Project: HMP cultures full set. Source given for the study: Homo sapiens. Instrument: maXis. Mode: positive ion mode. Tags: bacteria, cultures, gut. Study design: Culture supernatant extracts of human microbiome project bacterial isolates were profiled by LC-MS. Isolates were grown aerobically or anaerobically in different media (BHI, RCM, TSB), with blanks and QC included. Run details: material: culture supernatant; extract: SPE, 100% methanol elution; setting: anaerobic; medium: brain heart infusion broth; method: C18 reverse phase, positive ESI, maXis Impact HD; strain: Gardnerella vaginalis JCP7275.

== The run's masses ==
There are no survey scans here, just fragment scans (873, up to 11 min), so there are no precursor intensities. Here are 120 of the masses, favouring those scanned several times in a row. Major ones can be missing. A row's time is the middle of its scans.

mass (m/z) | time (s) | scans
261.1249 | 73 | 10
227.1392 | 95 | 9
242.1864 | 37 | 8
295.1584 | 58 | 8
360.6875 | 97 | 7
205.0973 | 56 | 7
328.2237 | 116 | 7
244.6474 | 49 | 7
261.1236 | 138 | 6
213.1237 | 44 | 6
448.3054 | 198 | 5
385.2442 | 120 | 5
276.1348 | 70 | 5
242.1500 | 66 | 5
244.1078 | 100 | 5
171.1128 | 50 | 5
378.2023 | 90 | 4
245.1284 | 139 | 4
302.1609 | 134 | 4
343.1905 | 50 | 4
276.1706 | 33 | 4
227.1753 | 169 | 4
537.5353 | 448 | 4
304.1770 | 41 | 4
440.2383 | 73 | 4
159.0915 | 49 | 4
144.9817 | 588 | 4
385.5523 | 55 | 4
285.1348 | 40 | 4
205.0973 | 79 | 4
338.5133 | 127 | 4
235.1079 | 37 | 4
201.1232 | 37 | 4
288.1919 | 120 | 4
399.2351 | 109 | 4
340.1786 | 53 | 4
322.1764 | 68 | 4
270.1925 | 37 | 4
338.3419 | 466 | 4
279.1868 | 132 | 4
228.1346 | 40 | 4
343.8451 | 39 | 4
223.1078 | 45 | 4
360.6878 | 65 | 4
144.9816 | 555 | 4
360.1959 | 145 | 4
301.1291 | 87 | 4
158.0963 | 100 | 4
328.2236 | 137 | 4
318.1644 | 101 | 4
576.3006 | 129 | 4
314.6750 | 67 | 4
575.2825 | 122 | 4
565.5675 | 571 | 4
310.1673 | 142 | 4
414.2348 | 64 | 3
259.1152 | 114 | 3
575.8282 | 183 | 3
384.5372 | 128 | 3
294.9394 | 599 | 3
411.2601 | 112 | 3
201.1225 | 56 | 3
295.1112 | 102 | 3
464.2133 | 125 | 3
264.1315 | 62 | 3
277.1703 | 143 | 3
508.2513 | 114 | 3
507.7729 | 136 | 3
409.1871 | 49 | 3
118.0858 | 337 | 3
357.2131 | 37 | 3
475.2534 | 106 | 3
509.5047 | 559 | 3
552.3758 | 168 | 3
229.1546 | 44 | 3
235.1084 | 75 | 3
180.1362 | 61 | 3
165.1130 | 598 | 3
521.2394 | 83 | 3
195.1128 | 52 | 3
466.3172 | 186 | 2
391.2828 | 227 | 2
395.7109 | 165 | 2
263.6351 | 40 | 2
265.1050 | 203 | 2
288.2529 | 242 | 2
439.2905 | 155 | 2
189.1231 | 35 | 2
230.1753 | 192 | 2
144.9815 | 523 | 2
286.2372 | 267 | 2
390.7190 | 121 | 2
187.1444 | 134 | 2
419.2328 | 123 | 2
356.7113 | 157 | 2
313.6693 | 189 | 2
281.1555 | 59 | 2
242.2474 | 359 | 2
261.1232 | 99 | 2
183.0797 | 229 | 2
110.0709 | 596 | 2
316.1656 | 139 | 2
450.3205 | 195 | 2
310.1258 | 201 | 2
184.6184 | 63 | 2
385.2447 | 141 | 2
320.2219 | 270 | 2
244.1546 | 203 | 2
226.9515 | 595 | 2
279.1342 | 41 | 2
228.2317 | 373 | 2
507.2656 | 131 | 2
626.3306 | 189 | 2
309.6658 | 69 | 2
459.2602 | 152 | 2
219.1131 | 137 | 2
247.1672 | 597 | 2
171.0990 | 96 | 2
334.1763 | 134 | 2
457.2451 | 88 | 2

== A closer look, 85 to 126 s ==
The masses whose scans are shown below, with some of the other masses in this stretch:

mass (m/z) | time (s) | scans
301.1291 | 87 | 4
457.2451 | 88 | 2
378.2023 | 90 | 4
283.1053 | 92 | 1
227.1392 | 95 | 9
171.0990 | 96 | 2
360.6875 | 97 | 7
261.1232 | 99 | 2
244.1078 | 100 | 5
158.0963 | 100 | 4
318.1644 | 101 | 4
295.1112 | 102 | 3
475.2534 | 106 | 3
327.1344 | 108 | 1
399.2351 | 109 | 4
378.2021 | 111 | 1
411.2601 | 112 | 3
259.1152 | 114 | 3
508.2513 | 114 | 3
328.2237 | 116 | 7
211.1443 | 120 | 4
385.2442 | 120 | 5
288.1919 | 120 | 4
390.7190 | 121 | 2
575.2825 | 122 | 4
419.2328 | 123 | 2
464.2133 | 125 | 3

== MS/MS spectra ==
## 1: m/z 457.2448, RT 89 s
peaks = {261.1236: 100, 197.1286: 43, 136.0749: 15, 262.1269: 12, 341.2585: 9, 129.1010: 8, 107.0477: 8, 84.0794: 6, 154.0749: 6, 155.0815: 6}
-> Tentatively Mabetailiamide, CC(C)C1NC(=O)C2CCCN2C(=O)C(Cc2ccc(O)cc2)NC(=O)C2CCCN2C1=O or a related isomer (C24H32N4O5, [M+H]+). Estimated probability 0.53. Class: Carboxylic acids and derivatives.
Assigned peaks: 84.0794: C5H10N+; 129.1010: C6H13N2O+; 136.0749: C8H10NO+; 155.0815: C7H11N2O2+; 197.1286: C10H17N2O2+; 261.1236: C14H17N2O3+; 341.2585: C22H33N2O+

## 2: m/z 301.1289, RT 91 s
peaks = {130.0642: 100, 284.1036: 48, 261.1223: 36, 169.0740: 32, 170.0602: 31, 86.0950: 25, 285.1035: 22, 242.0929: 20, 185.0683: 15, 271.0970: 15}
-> Tentative composition C15H17N4O3+. Estimated probability 0.58.
Assigned peaks: 86.0950: C5H12N+; 130.0642: C9H8N+; 169.0740: C8H11NO3+•; 170.0602: C11H8NO+; 261.1223: C14H17N2O3+ (loss of CN2); 284.1036: C15H14N3O3+ (loss of NH3)

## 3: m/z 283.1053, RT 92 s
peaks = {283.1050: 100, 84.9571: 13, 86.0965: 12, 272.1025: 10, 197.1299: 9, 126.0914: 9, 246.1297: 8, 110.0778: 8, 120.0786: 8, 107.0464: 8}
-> Ion formula C14H16N2NaO3+; adduct and structure open. Another ion of the same compound would help confirm this.

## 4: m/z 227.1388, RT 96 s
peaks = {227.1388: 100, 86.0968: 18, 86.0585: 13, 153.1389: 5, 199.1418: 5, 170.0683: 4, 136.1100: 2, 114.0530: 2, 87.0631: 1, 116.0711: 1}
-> Likely formula C11H18N2O3 ([M+H]+, ion C11H19N2O3+). Estimated probability 0.93. Class: Carboxylic acids and derivatives. A better scan would help confirm this.
Candidates for C11H18N2O3 [M+H]+, with the chance of each: CCC(C)C1NC(=O)C2CC(O)CN2C1=O 7%; cyclo(L-Leu-L-4-Hyp), CC(C)CC1NC(=O)C2CC(O)CN2C1=O 6%; something else 87%
Assigned peaks: 86.0968: C5H12N+; 116.0711: C5H10NO2+; 153.1389: C9H17N2+ (loss of C2H2O3); 170.0683: C7H10N2O3+•; 227.1388: C11H19N2O3+ precursor

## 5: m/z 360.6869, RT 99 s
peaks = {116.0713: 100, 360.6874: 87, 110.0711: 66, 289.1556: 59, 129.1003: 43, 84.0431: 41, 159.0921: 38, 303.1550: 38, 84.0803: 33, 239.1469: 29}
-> Small ions: 116.0713 C5H10NO2+, 84.0803 C5H10N+. Commonly read as 84.0803 (lysine or pipecolate immonium), though other structures fit. Formula: undetermined. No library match.

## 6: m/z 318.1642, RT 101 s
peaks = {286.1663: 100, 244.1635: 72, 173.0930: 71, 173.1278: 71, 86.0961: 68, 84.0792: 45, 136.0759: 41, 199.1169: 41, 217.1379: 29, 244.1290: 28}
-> Tentative composition C13H24N3O6+. A better scan would help confirm this.

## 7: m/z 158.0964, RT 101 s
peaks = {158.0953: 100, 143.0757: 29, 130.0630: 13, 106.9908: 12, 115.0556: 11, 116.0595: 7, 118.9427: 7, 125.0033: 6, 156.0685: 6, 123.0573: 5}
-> Likely formula C11H11N ([M+H]+, ion C11H12N+).

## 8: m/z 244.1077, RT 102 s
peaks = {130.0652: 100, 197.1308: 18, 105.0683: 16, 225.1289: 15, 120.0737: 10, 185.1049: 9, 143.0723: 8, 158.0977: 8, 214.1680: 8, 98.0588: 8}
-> Likely formula C13H13N3O2 ([M+H]+, ion C13H14N3O2+). Estimated probability 0.83.
Assigned peaks: 98.0588: C5H8NO+; 105.0683: C8H9+; 130.0652: C9H8N+

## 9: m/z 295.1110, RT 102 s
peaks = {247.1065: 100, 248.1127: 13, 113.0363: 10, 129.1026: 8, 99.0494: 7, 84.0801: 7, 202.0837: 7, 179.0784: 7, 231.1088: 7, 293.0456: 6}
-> Tentative composition C14H19N2O3S+. A better scan would help confirm this. Estimated probability 0.72.
Candidates for C14H18N2O3S [M+H]+, with the chance of each: CSCCC1NC(=O)C(Cc2ccc(O)cc2)NC1=O 30%; something else 70%
Assigned peaks: 84.0801: C5H10N+; 129.1026: C6H13N2O+; 247.1065: C13H15N2O3+ (loss of CH4S)

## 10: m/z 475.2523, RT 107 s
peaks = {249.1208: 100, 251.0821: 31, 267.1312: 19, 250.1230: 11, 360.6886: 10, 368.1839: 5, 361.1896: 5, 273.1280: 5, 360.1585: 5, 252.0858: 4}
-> Ion formula C22H36N4NaO6+; adduct and structure open. A better scan would help confirm this. Estimated probability 0.93.
Assigned peaks: 368.1839: C20H27NNaO4+

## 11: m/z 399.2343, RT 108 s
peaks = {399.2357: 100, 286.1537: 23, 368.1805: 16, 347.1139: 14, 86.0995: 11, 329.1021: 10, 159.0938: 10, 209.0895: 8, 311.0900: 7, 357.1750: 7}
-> Tentative composition C17H31N6O5+. A better scan would help confirm this.

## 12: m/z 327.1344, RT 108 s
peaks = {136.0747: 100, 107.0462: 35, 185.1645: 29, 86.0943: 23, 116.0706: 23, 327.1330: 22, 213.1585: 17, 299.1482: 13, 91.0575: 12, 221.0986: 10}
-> Tentative composition C18H19N2O4+.

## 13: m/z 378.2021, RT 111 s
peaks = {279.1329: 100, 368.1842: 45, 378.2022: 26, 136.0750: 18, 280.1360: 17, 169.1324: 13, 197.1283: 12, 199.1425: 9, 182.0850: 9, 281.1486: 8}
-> Tentative composition C19H28N3O5+. Estimated probability 0.56.
Candidates for C19H27N3O5 [M+H]+, with the chance of each: Val-Tyr-Pro, CC(C)C(N)C(=O)NC(Cc1ccc(O)cc1)C(=O)N1CCCC1C(=O)O 19%; Val-Pro-Tyr, CC(C)C(N)C(=O)N1CCCC1C(=O)NC(Cc1ccc(O)cc1)C(=O)O 12%; something else 69%
Assigned peaks: 136.0750: C8H10NO+; 169.1324: C9H17N2O+; 197.1283: C10H17N2O2+; 199.1425: C10H19N2O2+; 279.1329: C14H19N2O4+ (loss of C5H9NO); 281.1486: C14H21N2O4+ (loss of C5H7NO); 378.2022: C19H28N3O5+ precursor

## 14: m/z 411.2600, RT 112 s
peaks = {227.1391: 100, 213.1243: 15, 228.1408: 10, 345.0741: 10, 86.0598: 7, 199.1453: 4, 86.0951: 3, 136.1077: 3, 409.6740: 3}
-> Likely formula C20H34N4O5 ([M+H]+, ion C20H35N4O5+). Estimated probability 0.84.
Assigned peaks: 86.0598: C4H8NO+; 213.1243: C10H17N2O3+; 227.1391: C11H19N2O3+

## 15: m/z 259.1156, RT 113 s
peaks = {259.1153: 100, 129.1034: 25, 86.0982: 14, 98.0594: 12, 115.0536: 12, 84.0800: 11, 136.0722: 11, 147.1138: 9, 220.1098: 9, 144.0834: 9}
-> Small ions: 115.0536 C9H7+, 84.0800 C5H10N+. Commonly read as 84.0800 (lysine or pipecolate immonium), though other structures fit. Formula: undetermined. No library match.

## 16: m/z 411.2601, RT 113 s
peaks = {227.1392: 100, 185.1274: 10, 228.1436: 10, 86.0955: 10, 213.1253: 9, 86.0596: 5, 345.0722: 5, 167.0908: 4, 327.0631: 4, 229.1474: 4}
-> Likely formula C20H34N4O5 ([M+H]+, ion C20H35N4O5+). Estimated probability 0.82.
Assigned peaks: 86.0596: C4H8NO+; 86.0955: C5H12N+; 185.1274: C9H17N2O2+; 227.1392: C11H19N2O3+

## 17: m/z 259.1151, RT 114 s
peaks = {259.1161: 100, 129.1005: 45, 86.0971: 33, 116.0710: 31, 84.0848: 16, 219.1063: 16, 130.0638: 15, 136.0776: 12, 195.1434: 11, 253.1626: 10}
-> Small ions: 116.0710 C5H10NO2+. Formula: undetermined. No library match.

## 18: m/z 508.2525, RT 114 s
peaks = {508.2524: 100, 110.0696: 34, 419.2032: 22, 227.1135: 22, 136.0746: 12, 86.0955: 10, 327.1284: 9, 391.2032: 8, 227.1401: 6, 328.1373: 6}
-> Likely formula C22H33N7O7 ([M+H]+, ion C22H34N7O7+). A better scan would help confirm this. Estimated probability 0.81.
Assigned peaks: 86.0955: C5H12N+; 136.0746: C8H10NO+; 227.1401: C11H19N2O3+; 327.1284: C13H19N4O6+; 391.2032: C15H29N5O7+•; 419.2032: C19H27N6O5+ (loss of C3H7NO2); 508.2524: C22H34N7O7+ precursor

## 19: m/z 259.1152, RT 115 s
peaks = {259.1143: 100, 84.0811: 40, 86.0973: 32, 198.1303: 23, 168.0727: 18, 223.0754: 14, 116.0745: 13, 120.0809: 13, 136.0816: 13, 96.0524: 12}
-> Small ions: 84.0811 C5H10N+. Commonly read as 84.0811 (lysine or pipecolate immonium), though other structures fit. Formula: undetermined. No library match.

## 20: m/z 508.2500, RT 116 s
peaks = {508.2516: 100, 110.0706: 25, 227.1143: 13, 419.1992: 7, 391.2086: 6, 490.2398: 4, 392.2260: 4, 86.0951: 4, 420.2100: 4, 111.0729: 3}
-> Likely formula C22H33N7O7 ([M+H]+, ion C22H34N7O7+). A better scan would help confirm this. Estimated probability 0.82.
Assigned peaks: 86.0951: C5H12N+; 110.0706: C5H8N3+; 227.1143: C9H15N4O3+; 391.2086: C18H27N6O4+; 419.1992: C19H27N6O5+ (loss of C3H7NO2); 490.2398: C22H32N7O6+ (loss of H2O); 508.2516: C22H34N7O7+ precursor

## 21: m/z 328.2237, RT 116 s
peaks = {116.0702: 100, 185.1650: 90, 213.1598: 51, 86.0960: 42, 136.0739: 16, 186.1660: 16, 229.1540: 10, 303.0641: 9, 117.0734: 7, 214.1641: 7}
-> Likely formula C16H29N3O4 ([M+H]+, ion C16H30N3O4+). A better scan would help confirm this. Estimated probability 0.75.
Candidates for C16H29N3O4 [M+H]+, with the chance of each: Val-Leu-Pro, CC(C)CC(NC(=O)C(N)C(C)C)C(=O)N1CCCC1C(=O)O 13%; Ile-Val-Pro, CCC(C)C(N)C(=O)NC(C(=O)N1CCCC1C(=O)O)C(C)C 12%; Leu-Val-Pro, CC(C)CC(N)C(=O)NC(C(=O)N1CCCC1C(=O)O)C(C)C 11%; Val-Ile-Pro, CCC(C)C(NC(=O)C(N)C(C)C)C(=O)N1CCCC1C(=O)O 9%; something else 55%
Assigned peaks: 86.0960: C5H12N+; 116.0702: C5H10NO2+; 185.1650: C10H21N2O+; 213.1598: C11H21N2O2+; 229.1540: C11H21N2O3+ (loss of C5H9NO)

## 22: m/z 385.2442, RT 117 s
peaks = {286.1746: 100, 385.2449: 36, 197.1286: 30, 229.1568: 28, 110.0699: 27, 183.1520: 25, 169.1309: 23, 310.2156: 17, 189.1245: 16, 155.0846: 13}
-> Likely formula C18H32N4O5 ([M+H]+, ion C18H33N4O5+). Estimated probability 0.73.
Assigned peaks: 110.0699: C5H8N3+; 155.0846: C12H11+; 189.1245: C11H15N3+•; 197.1286: C10H17N2O2+; 229.1568: C16H21O+; 286.1746: C13H24N3O4+ (loss of C5H9NO); 385.2449: C18H33N4O5+ precursor

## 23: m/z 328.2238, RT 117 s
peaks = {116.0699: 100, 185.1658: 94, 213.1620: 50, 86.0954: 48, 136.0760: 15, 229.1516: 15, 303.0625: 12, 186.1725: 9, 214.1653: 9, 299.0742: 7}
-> Ion formula C16H30N3O4+; adduct and structure open. A better scan would help confirm this.

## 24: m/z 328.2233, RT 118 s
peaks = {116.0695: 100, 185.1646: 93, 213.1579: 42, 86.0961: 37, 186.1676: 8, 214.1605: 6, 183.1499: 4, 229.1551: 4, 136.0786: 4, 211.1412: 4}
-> Likely formula C16H29N3O4 ([M+H]+, ion C16H30N3O4+). Estimated probability 0.95. Class: Carboxylic acids and derivatives.
Candidates for C16H29N3O4 [M+H]+, with the chance of each: Ile-Val-Pro, CCC(C)C(N)C(=O)NC(C(=O)N1CCCC1C(=O)O)C(C)C 10%; Val-Ile-Pro, CCC(C)C(NC(=O)C(N)C(C)C)C(=O)N1CCCC1C(=O)O 8%; Leu-Val-Pro, CC(C)CC(N)C(=O)NC(C(=O)N1CCCC1C(=O)O)C(C)C 6%; Val-Leu-Pro, CC(C)CC(NC(=O)C(N)C(C)C)C(=O)N1CCCC1C(=O)O 4%; something else 72%
Assigned peaks: 86.0961: C5H12N+; 116.0695: C5H10NO2+; 183.1499: C10H19N2O+; 185.1646: C10H21N2O+; 213.1579: C11H21N2O2+; 229.1551: C11H21N2O3+ (loss of C5H9NO)

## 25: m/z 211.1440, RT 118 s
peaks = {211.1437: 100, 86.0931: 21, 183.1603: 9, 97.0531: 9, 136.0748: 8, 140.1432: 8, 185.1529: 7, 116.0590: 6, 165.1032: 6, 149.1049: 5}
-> Tentative composition C11H19N2O2+.

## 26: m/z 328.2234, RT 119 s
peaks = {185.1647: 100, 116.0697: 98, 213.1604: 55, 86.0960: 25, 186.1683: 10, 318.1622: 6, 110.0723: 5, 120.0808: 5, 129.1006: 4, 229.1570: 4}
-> Likely formula C16H29N3O4 ([M+H]+, ion C16H30N3O4+). Estimated probability 0.94. Class: Carboxylic acids and derivatives.
Candidates for C16H29N3O4 [M+H]+, with the chance of each: Ile-Val-Pro, CCC(C)C(N)C(=O)NC(C(=O)N1CCCC1C(=O)O)C(C)C 10%; Val-Ile-Pro, CCC(C)C(NC(=O)C(N)C(C)C)C(=O)N1CCCC1C(=O)O 8%; Leu-Val-Pro, CC(C)CC(N)C(=O)NC(C(=O)N1CCCC1C(=O)O)C(C)C 6%; Val-Leu-Pro, CC(C)CC(NC(=O)C(N)C(C)C)C(=O)N1CCCC1C(=O)O 4%; something else 72%
Assigned peaks: 86.0960: C5H12N+; 116.0697: C5H10NO2+; 129.1006: C6H13N2O+; 185.1647: C10H21N2O+; 213.1604: C11H21N2O2+

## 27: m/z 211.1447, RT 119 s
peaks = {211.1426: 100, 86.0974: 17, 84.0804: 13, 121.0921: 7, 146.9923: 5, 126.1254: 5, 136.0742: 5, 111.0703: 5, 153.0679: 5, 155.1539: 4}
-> Likely formula C11H18N2O2 ([M+H]+, ion C11H19N2O2+).

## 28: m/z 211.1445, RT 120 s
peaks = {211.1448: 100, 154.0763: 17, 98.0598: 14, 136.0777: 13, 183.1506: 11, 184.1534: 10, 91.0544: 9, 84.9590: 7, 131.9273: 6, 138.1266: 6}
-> Tentative composition C11H19N2O2+.

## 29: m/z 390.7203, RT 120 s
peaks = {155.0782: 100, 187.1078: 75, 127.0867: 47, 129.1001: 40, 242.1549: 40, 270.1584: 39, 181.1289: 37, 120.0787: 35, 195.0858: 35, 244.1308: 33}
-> Formula: undetermined. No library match.

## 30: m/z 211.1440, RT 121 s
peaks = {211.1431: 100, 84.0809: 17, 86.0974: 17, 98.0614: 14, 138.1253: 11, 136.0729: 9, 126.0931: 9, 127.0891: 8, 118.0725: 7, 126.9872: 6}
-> Likely formula C11H18N2O2 ([M+H]+, ion C11H19N2O2+).

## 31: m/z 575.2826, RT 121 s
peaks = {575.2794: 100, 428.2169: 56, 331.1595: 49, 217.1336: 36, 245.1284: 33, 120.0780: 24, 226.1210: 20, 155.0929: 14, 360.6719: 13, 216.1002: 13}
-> [M+H]+ of C27H38N6O8; probably NC(=O)CCC(NC(=O)C1CCCN1C(=O)C1CCCN1C(=O)C(N)Cc1ccccc1)C(=O)NC(CO)C(=O)O or a near isomer. Estimated probability 0.72. Class: Polypeptides.
Assigned peaks: 155.0929: C6H11N4O+; 216.1002: C13H14NO2+; 217.1336: C13H17N2O+; 226.1210: C15H16NO+; 245.1284: C14H17N2O2+; 331.1595: C13H23N4O6+; 428.2169: C23H30N3O5+; 575.2794: C27H39N6O8+ precursor

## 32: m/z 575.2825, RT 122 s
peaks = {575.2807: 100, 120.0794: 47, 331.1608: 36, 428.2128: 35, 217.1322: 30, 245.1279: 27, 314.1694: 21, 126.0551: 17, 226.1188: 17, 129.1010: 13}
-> Tentative composition C27H39N6O8+. Estimated probability 0.60.
Candidates for C27H38N6O8 [M+H]+, with the chance of each: NC(=O)CCC(NC(=O)C1CCCN1C(=O)C1CCCN1C(=O)C(N)Cc1ccccc1)C(=O)NC(CO)C(=O)O 20%; something else 80%
Assigned peaks: 126.0551: C6H8NO2+; 129.1010: C6H13N2O+; 217.1322: C13H17N2O+; 226.1188: C10H16N3O3+; 245.1279: C14H17N2O2+; 314.1694: C14H24N3O5+; 331.1608: C13H23N4O6+; 428.2128: C18H30N5O7+; 575.2807: C27H39N6O8+ precursor

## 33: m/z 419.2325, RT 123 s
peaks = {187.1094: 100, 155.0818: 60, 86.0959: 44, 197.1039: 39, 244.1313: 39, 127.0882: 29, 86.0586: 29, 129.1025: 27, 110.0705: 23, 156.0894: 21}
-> Small ions: 129.1025 C6H13N2O+, 86.0959 C5H12N+, 86.0586 C4H8NO+. Commonly read as 86.0959 (leucine or isoleucine immonium), though other structures fit. Formula: undetermined. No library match.

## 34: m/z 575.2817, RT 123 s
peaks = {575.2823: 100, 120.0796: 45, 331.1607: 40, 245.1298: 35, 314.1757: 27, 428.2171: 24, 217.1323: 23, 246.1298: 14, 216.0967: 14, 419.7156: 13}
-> [M+H]+ of C27H38N6O8; probably NC(=O)CCC(NC(=O)C1CCCN1C(=O)C1CCCN1C(=O)C(N)Cc1ccccc1)C(=O)NC(CO)C(=O)O or a near isomer. Estimated probability 0.71. Class: Polypeptides.
Assigned peaks: 216.0967: C8H14N3O4+; 217.1323: C13H17N2O+; 314.1757: C19H24NO3+; 331.1607: C13H23N4O6+; 428.2171: C23H30N3O5+; 575.2823: C27H39N6O8+ precursor

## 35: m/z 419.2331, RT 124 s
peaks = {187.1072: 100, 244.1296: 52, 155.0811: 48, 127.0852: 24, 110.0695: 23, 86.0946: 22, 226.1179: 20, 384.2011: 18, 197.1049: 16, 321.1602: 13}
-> Formula: undetermined. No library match.

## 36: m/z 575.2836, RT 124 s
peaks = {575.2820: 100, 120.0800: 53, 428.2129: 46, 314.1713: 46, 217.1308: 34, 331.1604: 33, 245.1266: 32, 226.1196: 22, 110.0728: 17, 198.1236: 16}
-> [M+H]+ of C27H38N6O8; probably NC(=O)CCC(NC(=O)C1CCCN1C(=O)C1CCCN1C(=O)C(N)Cc1ccccc1)C(=O)NC(CO)C(=O)O or a near isomer. Estimated probability 0.70. Class: Polypeptides.
Assigned peaks: 198.1236: C9H16N3O2+; 245.1266: C14H17N2O2+; 314.1713: C14H24N3O5+; 331.1604: C13H23N4O6+; 428.2129: C18H30N5O7+; 575.2820: C27H39N6O8+ precursor

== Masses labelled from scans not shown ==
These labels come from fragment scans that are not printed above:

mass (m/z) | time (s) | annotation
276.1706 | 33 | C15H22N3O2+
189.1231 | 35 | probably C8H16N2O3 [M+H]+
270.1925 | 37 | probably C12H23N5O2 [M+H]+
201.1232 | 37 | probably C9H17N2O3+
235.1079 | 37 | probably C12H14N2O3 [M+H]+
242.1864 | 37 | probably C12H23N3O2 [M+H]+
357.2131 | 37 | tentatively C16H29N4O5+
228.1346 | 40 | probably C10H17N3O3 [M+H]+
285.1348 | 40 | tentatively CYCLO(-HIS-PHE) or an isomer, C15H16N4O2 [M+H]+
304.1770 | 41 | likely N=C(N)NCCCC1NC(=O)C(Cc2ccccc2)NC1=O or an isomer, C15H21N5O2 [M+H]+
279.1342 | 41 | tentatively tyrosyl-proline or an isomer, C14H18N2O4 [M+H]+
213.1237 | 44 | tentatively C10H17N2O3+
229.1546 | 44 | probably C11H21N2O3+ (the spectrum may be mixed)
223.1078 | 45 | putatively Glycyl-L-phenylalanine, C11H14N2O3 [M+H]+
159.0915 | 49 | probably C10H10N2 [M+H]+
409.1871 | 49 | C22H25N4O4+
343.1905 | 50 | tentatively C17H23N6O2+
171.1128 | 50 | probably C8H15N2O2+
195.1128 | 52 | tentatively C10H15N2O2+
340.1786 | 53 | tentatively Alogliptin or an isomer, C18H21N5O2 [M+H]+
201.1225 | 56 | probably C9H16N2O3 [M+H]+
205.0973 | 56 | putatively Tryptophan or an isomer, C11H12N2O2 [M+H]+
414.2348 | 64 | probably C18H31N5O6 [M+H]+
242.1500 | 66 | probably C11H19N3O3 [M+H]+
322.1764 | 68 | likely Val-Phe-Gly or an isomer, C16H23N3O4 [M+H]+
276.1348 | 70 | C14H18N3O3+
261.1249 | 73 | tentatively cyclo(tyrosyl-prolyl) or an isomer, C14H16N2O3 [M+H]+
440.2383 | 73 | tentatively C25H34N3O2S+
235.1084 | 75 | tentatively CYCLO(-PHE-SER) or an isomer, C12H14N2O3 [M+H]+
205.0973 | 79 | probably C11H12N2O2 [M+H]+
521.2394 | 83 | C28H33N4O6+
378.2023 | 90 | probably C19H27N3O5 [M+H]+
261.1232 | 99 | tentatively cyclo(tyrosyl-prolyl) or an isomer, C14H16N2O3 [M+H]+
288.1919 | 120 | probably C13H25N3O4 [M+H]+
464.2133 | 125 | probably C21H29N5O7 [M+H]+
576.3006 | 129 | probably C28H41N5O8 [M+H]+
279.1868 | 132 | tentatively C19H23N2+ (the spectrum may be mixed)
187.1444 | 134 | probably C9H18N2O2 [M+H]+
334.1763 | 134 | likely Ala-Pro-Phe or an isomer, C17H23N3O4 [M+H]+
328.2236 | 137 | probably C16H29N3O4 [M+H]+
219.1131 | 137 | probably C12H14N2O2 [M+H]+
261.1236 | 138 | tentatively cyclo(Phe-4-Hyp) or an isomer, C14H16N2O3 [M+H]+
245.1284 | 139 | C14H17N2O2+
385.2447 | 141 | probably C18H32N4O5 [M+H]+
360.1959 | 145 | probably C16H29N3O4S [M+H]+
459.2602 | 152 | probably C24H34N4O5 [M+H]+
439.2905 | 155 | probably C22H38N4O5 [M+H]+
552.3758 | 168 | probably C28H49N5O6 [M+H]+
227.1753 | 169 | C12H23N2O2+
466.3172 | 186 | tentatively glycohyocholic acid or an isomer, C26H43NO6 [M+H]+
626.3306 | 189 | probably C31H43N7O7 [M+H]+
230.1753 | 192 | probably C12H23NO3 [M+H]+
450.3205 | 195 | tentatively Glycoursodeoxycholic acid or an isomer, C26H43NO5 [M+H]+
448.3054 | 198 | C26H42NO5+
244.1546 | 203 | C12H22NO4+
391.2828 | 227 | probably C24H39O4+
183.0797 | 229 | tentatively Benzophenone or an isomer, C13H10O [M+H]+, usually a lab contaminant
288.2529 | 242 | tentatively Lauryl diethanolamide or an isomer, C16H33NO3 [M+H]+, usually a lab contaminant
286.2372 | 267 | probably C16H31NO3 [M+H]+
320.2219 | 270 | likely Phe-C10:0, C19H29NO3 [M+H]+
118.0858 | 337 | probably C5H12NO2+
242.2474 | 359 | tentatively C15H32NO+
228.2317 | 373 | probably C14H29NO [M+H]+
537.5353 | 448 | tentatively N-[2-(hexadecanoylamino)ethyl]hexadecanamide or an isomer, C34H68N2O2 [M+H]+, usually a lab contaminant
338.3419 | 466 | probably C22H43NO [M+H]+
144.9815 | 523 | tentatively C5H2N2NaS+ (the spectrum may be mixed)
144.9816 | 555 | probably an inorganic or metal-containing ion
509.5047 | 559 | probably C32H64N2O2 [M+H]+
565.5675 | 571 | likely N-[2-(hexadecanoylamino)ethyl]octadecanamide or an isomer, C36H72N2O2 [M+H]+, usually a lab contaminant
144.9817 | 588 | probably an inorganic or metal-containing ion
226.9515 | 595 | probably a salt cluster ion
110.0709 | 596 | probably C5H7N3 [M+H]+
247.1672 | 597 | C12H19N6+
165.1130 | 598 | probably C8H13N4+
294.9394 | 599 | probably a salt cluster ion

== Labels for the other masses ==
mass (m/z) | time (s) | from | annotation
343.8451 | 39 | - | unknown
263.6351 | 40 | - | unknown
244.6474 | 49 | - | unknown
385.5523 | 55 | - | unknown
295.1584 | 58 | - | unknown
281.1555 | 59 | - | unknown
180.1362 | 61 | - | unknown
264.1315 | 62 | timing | probably [M+Na]+ of the molecule that gives 242.1500 (C11H19N3O3)
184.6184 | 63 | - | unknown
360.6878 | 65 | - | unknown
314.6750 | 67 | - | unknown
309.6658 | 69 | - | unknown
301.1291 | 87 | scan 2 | tentatively C15H17N4O3+
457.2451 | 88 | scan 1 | tentatively Mabetailiamide or an isomer, C24H32N4O5 [M+H]+
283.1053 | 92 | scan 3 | probably C14H16N2NaO3+
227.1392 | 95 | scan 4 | probably C11H18N2O3 [M+H]+
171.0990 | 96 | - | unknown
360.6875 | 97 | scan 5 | unknown
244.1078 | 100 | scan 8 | probably C13H13N3O2 [M+H]+
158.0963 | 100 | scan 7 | probably C11H11N [M+H]+
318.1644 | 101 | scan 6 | tentatively C13H24N3O6+
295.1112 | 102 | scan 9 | tentatively C14H19N2O3S+
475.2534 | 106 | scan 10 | probably C22H36N4NaO6+
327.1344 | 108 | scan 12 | tentatively C18H19N2O4+
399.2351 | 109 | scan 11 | tentatively C17H31N6O5+
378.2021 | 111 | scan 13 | tentatively C19H28N3O5+
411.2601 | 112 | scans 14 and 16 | probably C20H34N4O5 [M+H]+
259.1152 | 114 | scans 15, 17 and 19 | unknown
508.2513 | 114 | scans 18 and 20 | probably C22H33N7O7 [M+H]+
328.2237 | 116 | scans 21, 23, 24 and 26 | probably C16H29N3O4 [M+H]+
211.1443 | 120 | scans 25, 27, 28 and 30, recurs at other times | probably C11H18N2O2 [M+H]+ (perhaps background, or a peak's tail)
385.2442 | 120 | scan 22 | probably C18H32N4O5 [M+H]+
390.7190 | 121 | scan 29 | unknown
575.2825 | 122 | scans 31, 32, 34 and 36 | likely NC(=O)CCC(NC(=O)C1CCCN1C(=O)C1CCCN1C(=O)C(N)Cc1ccccc1)C(=O)NC(CO)C(=O)O or an isomer, C27H38N6O8 [M+H]+
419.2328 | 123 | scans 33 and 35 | unknown
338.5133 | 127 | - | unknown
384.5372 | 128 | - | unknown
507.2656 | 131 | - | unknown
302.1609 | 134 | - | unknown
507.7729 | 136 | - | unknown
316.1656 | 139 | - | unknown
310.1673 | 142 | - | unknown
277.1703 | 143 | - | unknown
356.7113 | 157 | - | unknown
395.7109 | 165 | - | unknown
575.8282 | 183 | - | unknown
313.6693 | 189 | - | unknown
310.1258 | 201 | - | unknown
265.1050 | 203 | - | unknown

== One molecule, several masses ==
- At 66 s, 2 masses probably come from one molecule, C11H19N3O3: 242.1500 [M+H]+ and 264.1315 [M+Na]+.